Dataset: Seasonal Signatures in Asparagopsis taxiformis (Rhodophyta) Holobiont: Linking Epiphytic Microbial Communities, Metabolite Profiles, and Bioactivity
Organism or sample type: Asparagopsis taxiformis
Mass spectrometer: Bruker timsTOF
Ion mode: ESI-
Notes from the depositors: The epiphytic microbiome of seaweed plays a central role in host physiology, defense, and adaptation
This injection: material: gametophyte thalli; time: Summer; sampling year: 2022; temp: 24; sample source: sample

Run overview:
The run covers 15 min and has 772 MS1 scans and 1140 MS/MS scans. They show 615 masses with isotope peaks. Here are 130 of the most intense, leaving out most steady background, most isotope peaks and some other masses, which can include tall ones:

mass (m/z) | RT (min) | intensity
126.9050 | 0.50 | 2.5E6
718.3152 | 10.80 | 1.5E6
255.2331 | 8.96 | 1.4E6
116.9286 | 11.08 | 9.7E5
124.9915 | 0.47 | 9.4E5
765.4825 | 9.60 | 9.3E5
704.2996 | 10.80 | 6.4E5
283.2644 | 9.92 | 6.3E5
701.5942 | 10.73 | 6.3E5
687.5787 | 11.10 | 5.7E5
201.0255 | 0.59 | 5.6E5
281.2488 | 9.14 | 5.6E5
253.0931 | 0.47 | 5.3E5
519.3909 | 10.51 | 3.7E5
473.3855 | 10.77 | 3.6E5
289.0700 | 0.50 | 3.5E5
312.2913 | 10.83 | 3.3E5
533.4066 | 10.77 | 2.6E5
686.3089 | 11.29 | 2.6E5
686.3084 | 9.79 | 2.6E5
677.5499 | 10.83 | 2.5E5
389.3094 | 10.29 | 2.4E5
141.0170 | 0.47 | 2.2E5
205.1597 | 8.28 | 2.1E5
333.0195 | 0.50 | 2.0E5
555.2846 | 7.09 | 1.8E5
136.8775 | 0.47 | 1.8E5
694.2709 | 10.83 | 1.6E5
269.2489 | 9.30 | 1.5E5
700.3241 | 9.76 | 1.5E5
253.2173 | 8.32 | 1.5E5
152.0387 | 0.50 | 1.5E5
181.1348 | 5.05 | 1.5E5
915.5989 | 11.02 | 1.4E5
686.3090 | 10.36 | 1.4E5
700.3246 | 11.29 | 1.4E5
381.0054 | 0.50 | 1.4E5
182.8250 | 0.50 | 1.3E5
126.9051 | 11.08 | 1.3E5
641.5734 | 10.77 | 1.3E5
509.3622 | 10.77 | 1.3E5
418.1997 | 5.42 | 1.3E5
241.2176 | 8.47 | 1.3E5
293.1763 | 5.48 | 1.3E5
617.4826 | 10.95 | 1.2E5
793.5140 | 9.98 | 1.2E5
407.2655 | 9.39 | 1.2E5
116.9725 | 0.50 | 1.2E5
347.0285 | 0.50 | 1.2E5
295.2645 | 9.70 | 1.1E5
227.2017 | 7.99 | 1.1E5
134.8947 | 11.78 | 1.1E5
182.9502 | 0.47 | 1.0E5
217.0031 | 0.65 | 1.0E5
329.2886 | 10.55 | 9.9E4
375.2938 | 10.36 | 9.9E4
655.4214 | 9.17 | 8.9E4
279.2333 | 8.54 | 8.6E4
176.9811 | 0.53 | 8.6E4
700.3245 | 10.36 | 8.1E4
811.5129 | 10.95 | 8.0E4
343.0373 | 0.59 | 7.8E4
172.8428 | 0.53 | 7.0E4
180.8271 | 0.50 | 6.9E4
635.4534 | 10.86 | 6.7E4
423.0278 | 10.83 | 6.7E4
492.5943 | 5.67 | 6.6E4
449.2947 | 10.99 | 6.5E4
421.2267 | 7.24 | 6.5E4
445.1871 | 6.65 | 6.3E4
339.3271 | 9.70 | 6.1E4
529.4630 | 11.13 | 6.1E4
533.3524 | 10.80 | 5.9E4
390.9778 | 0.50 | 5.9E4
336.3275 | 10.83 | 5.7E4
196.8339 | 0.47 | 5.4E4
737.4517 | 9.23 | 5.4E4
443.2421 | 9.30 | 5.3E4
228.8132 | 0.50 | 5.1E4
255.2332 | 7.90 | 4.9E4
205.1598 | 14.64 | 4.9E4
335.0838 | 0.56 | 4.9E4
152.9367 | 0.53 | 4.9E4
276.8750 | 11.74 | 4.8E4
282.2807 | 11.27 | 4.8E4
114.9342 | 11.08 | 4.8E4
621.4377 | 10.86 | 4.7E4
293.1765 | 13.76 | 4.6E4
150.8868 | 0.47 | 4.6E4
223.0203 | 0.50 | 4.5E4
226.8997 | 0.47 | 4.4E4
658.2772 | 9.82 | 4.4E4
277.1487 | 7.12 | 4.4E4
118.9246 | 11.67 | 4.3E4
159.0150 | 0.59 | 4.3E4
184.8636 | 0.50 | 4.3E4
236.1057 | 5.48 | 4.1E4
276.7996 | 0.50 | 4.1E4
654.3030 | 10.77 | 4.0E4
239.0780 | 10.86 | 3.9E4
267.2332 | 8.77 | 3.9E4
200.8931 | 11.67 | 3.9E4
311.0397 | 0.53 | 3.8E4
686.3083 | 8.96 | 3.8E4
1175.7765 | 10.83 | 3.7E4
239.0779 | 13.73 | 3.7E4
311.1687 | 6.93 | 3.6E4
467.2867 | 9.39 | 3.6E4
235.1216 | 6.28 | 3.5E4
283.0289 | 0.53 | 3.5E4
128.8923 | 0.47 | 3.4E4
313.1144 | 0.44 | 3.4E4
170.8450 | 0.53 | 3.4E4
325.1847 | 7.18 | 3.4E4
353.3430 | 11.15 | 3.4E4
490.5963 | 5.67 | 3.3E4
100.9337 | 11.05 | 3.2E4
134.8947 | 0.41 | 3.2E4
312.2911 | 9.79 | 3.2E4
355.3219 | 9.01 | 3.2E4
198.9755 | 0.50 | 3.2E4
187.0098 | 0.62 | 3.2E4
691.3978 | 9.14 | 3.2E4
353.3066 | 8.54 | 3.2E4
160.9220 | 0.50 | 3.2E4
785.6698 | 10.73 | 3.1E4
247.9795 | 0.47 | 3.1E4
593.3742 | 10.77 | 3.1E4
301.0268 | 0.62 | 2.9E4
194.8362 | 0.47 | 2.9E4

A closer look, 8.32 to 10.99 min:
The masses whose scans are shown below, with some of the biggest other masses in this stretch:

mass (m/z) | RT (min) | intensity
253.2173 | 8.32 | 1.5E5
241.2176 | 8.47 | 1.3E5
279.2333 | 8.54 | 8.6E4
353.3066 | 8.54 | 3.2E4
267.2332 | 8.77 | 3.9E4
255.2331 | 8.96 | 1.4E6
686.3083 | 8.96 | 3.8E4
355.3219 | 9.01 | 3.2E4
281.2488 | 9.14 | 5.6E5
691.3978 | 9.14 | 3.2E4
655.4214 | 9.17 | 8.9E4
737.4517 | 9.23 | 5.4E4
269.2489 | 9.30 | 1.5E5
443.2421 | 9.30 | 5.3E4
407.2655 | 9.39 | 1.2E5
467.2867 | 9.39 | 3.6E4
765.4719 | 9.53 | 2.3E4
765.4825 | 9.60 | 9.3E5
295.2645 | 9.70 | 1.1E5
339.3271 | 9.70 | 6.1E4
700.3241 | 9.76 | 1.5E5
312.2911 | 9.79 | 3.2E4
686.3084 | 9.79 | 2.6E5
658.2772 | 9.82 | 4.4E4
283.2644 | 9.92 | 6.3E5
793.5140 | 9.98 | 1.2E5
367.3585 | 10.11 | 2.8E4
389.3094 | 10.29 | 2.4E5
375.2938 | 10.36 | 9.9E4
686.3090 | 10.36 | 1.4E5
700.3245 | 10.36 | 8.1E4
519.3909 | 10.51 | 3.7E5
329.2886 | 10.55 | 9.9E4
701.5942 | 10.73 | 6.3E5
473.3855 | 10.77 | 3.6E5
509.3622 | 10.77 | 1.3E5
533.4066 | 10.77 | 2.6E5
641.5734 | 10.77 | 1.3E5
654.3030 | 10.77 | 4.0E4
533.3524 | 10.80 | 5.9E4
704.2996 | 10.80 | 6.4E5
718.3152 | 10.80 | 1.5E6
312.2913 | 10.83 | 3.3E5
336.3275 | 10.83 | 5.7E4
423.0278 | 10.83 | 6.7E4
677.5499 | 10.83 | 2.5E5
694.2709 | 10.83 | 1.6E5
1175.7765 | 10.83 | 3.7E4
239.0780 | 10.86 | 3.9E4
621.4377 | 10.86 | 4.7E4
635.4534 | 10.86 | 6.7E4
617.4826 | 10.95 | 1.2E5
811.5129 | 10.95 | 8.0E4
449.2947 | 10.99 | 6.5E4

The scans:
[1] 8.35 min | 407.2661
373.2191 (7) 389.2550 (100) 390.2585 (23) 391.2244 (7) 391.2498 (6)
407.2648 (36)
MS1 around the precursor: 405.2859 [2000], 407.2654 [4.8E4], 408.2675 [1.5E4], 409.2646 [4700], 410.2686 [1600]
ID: Ion formula probably C20H39O8-. This scan alone may not settle the call.
Peak assignments:
- m/z 407.2648 precursor
- m/z 389.2550 C20H37O7- (H2O lost)

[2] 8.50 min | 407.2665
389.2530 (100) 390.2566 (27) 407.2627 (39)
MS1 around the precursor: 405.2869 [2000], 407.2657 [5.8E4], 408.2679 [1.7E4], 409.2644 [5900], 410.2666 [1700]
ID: Ion formula probably C20H39O8-. This scan alone may not settle the call.

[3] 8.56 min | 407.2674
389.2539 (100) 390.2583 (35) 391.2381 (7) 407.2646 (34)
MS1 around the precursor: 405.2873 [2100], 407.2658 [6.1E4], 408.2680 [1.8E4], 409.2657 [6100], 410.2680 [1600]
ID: Ion formula probably C20H39O8-. This scan alone may not settle the call.
Peak assignments:
- m/z 407.2646 precursor
- m/z 389.2539 C20H37O7- (H2O lost)

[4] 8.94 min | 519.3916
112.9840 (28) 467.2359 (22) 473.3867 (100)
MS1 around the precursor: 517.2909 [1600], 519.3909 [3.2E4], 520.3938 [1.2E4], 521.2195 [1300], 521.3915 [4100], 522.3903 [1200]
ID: Ion formula probably C28H55O8-.
Peak assignments:
- m/z 473.3867 C27H53O6- (CH2O2 lost)

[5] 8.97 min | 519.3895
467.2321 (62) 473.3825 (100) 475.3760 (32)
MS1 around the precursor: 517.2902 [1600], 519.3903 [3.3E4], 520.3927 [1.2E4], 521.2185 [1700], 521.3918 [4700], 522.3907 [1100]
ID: Ion formula probably C28H55O8-. This scan alone may not settle the call.

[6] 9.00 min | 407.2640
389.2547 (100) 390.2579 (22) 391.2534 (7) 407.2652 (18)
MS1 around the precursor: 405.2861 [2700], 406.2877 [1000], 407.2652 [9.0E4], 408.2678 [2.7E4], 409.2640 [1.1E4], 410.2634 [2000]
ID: Ion formula probably C20H39O8-. This scan alone may not settle the call.
Peak assignments:
- m/z 407.2652 precursor
- m/z 389.2547 C20H37O7- (H2O lost)

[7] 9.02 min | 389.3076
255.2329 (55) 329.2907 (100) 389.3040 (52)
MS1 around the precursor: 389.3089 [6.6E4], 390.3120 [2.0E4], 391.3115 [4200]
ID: The ion is C25H41O3-. This scan alone may not settle the call.

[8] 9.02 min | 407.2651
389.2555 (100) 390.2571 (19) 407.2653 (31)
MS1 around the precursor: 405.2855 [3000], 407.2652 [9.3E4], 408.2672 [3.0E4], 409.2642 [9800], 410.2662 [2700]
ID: The ion is C20H39O8-. This scan alone may not settle the call.
Peak assignments:
- m/z 407.2653 precursor
- m/z 389.2555 C20H37O7- (H2O lost)

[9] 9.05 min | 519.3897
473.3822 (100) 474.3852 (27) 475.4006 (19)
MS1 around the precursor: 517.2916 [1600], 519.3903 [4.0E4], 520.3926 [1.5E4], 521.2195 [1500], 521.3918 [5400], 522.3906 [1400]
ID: The ion is C28H55O8-. This scan alone may not settle the call.

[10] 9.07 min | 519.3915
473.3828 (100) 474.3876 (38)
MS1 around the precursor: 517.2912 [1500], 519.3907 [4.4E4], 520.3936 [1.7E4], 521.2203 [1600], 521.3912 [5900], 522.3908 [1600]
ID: Ion formula probably C28H55O8-.

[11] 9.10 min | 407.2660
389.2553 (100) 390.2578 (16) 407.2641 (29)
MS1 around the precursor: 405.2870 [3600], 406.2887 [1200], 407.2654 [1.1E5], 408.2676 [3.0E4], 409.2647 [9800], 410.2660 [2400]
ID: The ion is C20H39O8-. This scan alone may not settle the call.
Peak assignments:
- m/z 407.2641 precursor
- m/z 389.2553 C20H37O7- (H2O lost)

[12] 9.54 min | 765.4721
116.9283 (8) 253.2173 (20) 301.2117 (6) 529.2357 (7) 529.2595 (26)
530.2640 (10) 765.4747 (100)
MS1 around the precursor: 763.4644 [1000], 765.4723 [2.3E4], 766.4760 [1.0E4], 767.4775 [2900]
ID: Ion formula probably C42H70O10P-.
Peak assignments:
- m/z 765.4747 precursor
- m/z 529.2595 C26H42O9P-
- m/z 253.2173 C16H29O2-

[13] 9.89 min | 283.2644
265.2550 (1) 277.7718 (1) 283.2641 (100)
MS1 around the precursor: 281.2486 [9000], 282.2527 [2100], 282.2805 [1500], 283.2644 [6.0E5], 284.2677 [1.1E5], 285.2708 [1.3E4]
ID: The ion is C18H35O2-. This scan alone may not settle the call.

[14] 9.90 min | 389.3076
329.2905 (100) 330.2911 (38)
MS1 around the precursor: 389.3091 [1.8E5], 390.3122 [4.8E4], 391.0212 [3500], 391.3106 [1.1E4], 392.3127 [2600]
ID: The ion is C25H41O3-. This scan alone may not settle the call. Much of the strong signal is not assigned to this ion.

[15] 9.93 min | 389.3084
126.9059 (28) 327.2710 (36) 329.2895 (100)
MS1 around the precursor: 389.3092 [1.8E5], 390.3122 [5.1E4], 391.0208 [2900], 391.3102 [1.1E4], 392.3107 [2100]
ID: The ion is C25H41O3-. This scan alone may not settle the call. Much of the strong signal is not assigned to this ion.

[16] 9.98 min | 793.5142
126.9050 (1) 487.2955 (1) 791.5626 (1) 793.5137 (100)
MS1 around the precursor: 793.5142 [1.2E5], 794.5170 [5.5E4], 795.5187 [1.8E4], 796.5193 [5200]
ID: A weak lead: SQDG 32:0, C41H78O12S, [M-H]-.

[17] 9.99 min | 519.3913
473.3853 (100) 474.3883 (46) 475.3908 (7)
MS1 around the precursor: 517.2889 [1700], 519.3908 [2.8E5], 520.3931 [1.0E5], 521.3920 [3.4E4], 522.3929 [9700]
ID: Ion formula probably C28H55O8-.
Peak assignments:
- m/z 473.3853 C27H53O6- (CH2O2 lost)

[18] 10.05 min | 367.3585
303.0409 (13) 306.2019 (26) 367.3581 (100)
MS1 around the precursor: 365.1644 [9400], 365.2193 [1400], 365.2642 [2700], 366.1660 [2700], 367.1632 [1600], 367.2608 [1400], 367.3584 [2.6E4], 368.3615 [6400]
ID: The ion is C24H47O2-. This scan alone may not settle the call.

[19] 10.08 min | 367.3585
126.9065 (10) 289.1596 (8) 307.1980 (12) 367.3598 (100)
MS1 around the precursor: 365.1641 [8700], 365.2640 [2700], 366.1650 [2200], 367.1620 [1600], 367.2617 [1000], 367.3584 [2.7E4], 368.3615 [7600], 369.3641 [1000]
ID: Ion formula probably C24H47O2-.

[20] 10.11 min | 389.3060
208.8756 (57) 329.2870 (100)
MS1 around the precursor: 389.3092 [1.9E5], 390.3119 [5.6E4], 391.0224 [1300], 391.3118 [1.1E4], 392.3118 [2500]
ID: The ion is C25H41O3-. This scan alone may not settle the call.

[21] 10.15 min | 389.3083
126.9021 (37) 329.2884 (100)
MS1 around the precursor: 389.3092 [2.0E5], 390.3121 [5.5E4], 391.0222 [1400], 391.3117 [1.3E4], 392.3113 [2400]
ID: Ion formula probably C25H41O3-. This scan alone may not settle the call. Much of the strong signal is not assigned to this ion.

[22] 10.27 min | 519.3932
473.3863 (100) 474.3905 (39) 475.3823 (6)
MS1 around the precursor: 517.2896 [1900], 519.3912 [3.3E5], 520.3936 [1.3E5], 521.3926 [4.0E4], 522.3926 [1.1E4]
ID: Ion formula probably C28H55O8-.
Peak assignments:
- m/z 473.3863 C27H53O6- (CH2O2 lost)

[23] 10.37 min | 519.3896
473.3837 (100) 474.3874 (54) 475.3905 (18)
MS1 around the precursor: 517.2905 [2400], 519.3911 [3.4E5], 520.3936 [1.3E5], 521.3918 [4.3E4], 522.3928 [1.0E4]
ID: The ion is C28H55O8-. This scan alone may not settle the call.
Peak assignments:
- m/z 473.3837 C27H53O6- (CH2O2 lost)

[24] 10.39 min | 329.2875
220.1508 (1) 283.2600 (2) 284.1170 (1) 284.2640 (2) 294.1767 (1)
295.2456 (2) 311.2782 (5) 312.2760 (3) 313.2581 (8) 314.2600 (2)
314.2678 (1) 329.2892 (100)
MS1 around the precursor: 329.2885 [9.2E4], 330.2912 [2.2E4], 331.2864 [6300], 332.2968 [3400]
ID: Ion formula probably C20H41OS-. This scan alone may not settle the call.
Peak assignments:
- m/z 329.2892 precursor
- m/z 313.2581 C19H37OS- (CH4 lost)
- m/z 311.2782 C20H39S- (H2O lost)
- m/z 295.2456 C19H35S-

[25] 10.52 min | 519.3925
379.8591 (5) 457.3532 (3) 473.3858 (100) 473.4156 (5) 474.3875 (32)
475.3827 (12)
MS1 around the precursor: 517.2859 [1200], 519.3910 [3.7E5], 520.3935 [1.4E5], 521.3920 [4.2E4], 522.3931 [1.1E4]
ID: The ion is C28H55O8-. This scan alone may not settle the call.
Peak assignments:
- m/z 473.3858 C27H53O6- (CH2O2 lost)

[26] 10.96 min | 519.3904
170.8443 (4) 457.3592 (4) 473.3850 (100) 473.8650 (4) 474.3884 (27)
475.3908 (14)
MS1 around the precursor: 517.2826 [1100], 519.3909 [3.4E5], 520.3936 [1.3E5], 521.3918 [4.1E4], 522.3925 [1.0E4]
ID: Ion formula probably C28H55O8-. This scan alone may not settle the call.
Peak assignments:
- m/z 473.3850 C27H53O6- (CH2O2 lost)

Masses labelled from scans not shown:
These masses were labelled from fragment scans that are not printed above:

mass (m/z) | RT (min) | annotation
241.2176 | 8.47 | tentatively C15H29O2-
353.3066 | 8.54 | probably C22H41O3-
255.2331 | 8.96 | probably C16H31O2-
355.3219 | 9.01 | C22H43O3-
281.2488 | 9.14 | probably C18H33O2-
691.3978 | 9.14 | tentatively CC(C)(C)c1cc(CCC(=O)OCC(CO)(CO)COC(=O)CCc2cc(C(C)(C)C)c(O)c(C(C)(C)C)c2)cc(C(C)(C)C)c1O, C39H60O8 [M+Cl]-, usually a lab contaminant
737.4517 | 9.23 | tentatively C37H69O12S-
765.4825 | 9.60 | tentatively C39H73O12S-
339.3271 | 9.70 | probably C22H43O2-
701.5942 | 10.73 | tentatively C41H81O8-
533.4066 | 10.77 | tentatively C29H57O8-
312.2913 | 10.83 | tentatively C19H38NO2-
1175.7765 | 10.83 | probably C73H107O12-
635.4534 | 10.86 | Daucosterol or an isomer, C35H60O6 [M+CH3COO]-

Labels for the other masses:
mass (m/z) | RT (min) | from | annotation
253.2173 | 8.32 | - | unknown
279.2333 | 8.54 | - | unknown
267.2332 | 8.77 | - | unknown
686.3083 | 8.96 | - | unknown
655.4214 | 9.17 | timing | probably [M-H]- of the molecule that gives 691.3978 (C39H60O8), usually a lab contaminant
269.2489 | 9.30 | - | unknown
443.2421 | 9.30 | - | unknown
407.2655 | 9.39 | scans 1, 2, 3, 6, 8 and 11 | tentatively C20H39O8-
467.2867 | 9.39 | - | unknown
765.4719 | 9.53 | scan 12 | tentatively C42H70O10P-
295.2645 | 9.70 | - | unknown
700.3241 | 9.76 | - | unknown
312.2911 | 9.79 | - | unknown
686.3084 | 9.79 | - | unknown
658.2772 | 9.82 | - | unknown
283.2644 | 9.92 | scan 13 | probably C18H35O2-
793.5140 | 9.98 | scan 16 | tentatively SQDG 32:0, C41H78O12S [M-H]-
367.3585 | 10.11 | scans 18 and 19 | probably C24H47O2-
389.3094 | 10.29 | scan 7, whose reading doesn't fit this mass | unknown
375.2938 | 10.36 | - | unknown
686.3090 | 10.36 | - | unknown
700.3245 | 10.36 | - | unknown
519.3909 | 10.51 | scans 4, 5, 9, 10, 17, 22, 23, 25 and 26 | tentatively C28H55O8-
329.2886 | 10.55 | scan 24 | tentatively C20H41OS-
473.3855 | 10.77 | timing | probably [M-H]- of the molecule that gives 533.4066 (tentatively C27H54O6)
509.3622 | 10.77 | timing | probably [M+Cl]- of the molecule that gives 533.4066 (tentatively C27H54O6)
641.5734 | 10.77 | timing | probably [M-H]- of the molecule that gives 701.5942 (tentatively C39H78O6)
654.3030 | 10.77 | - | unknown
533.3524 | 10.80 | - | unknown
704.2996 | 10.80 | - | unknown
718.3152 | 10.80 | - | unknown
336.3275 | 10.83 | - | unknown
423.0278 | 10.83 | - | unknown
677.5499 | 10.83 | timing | probably [M+Cl]- of the molecule that gives 701.5942 (tentatively C39H78O6)
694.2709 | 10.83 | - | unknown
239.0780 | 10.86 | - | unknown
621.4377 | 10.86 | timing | probably [M+HCOO]- of the molecule that gives 635.4534 (Daucosterol or an isomer)
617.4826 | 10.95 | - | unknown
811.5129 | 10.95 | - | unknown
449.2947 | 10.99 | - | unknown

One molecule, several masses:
- At 9.14 min, 2 masses probably come from one molecule, tentatively CC(C)(C)c1cc(CCC(=O)OCC(CO)(CO)COC(=O)CCc2cc(C(C)(C)C)c(O)c(C(C)(C)C)c2)cc(C(C)(C)C)c1O (C39H60O8), usually a lab contaminant: 691.3978 [M+Cl]- and 655.4214 [M-H]-.
- At 10.73 min, 3 masses probably come from one molecule, C39H78O6: 701.5942 [M+CH3COO]-, 641.5734 [M-H]- and 677.5499 [M+Cl]-.
- At 10.77 min, 3 masses probably come from one molecule, C27H54O6: 533.4066 [M+CH3COO]-, 473.3855 [M-H]- and 509.3622 [M+Cl]-.
- At 10.86 min, 2 masses probably come from one molecule, Daucosterol or an isomer (C35H60O6): 635.4534 [M+CH3COO]- and 621.4377 [M+HCOO]-.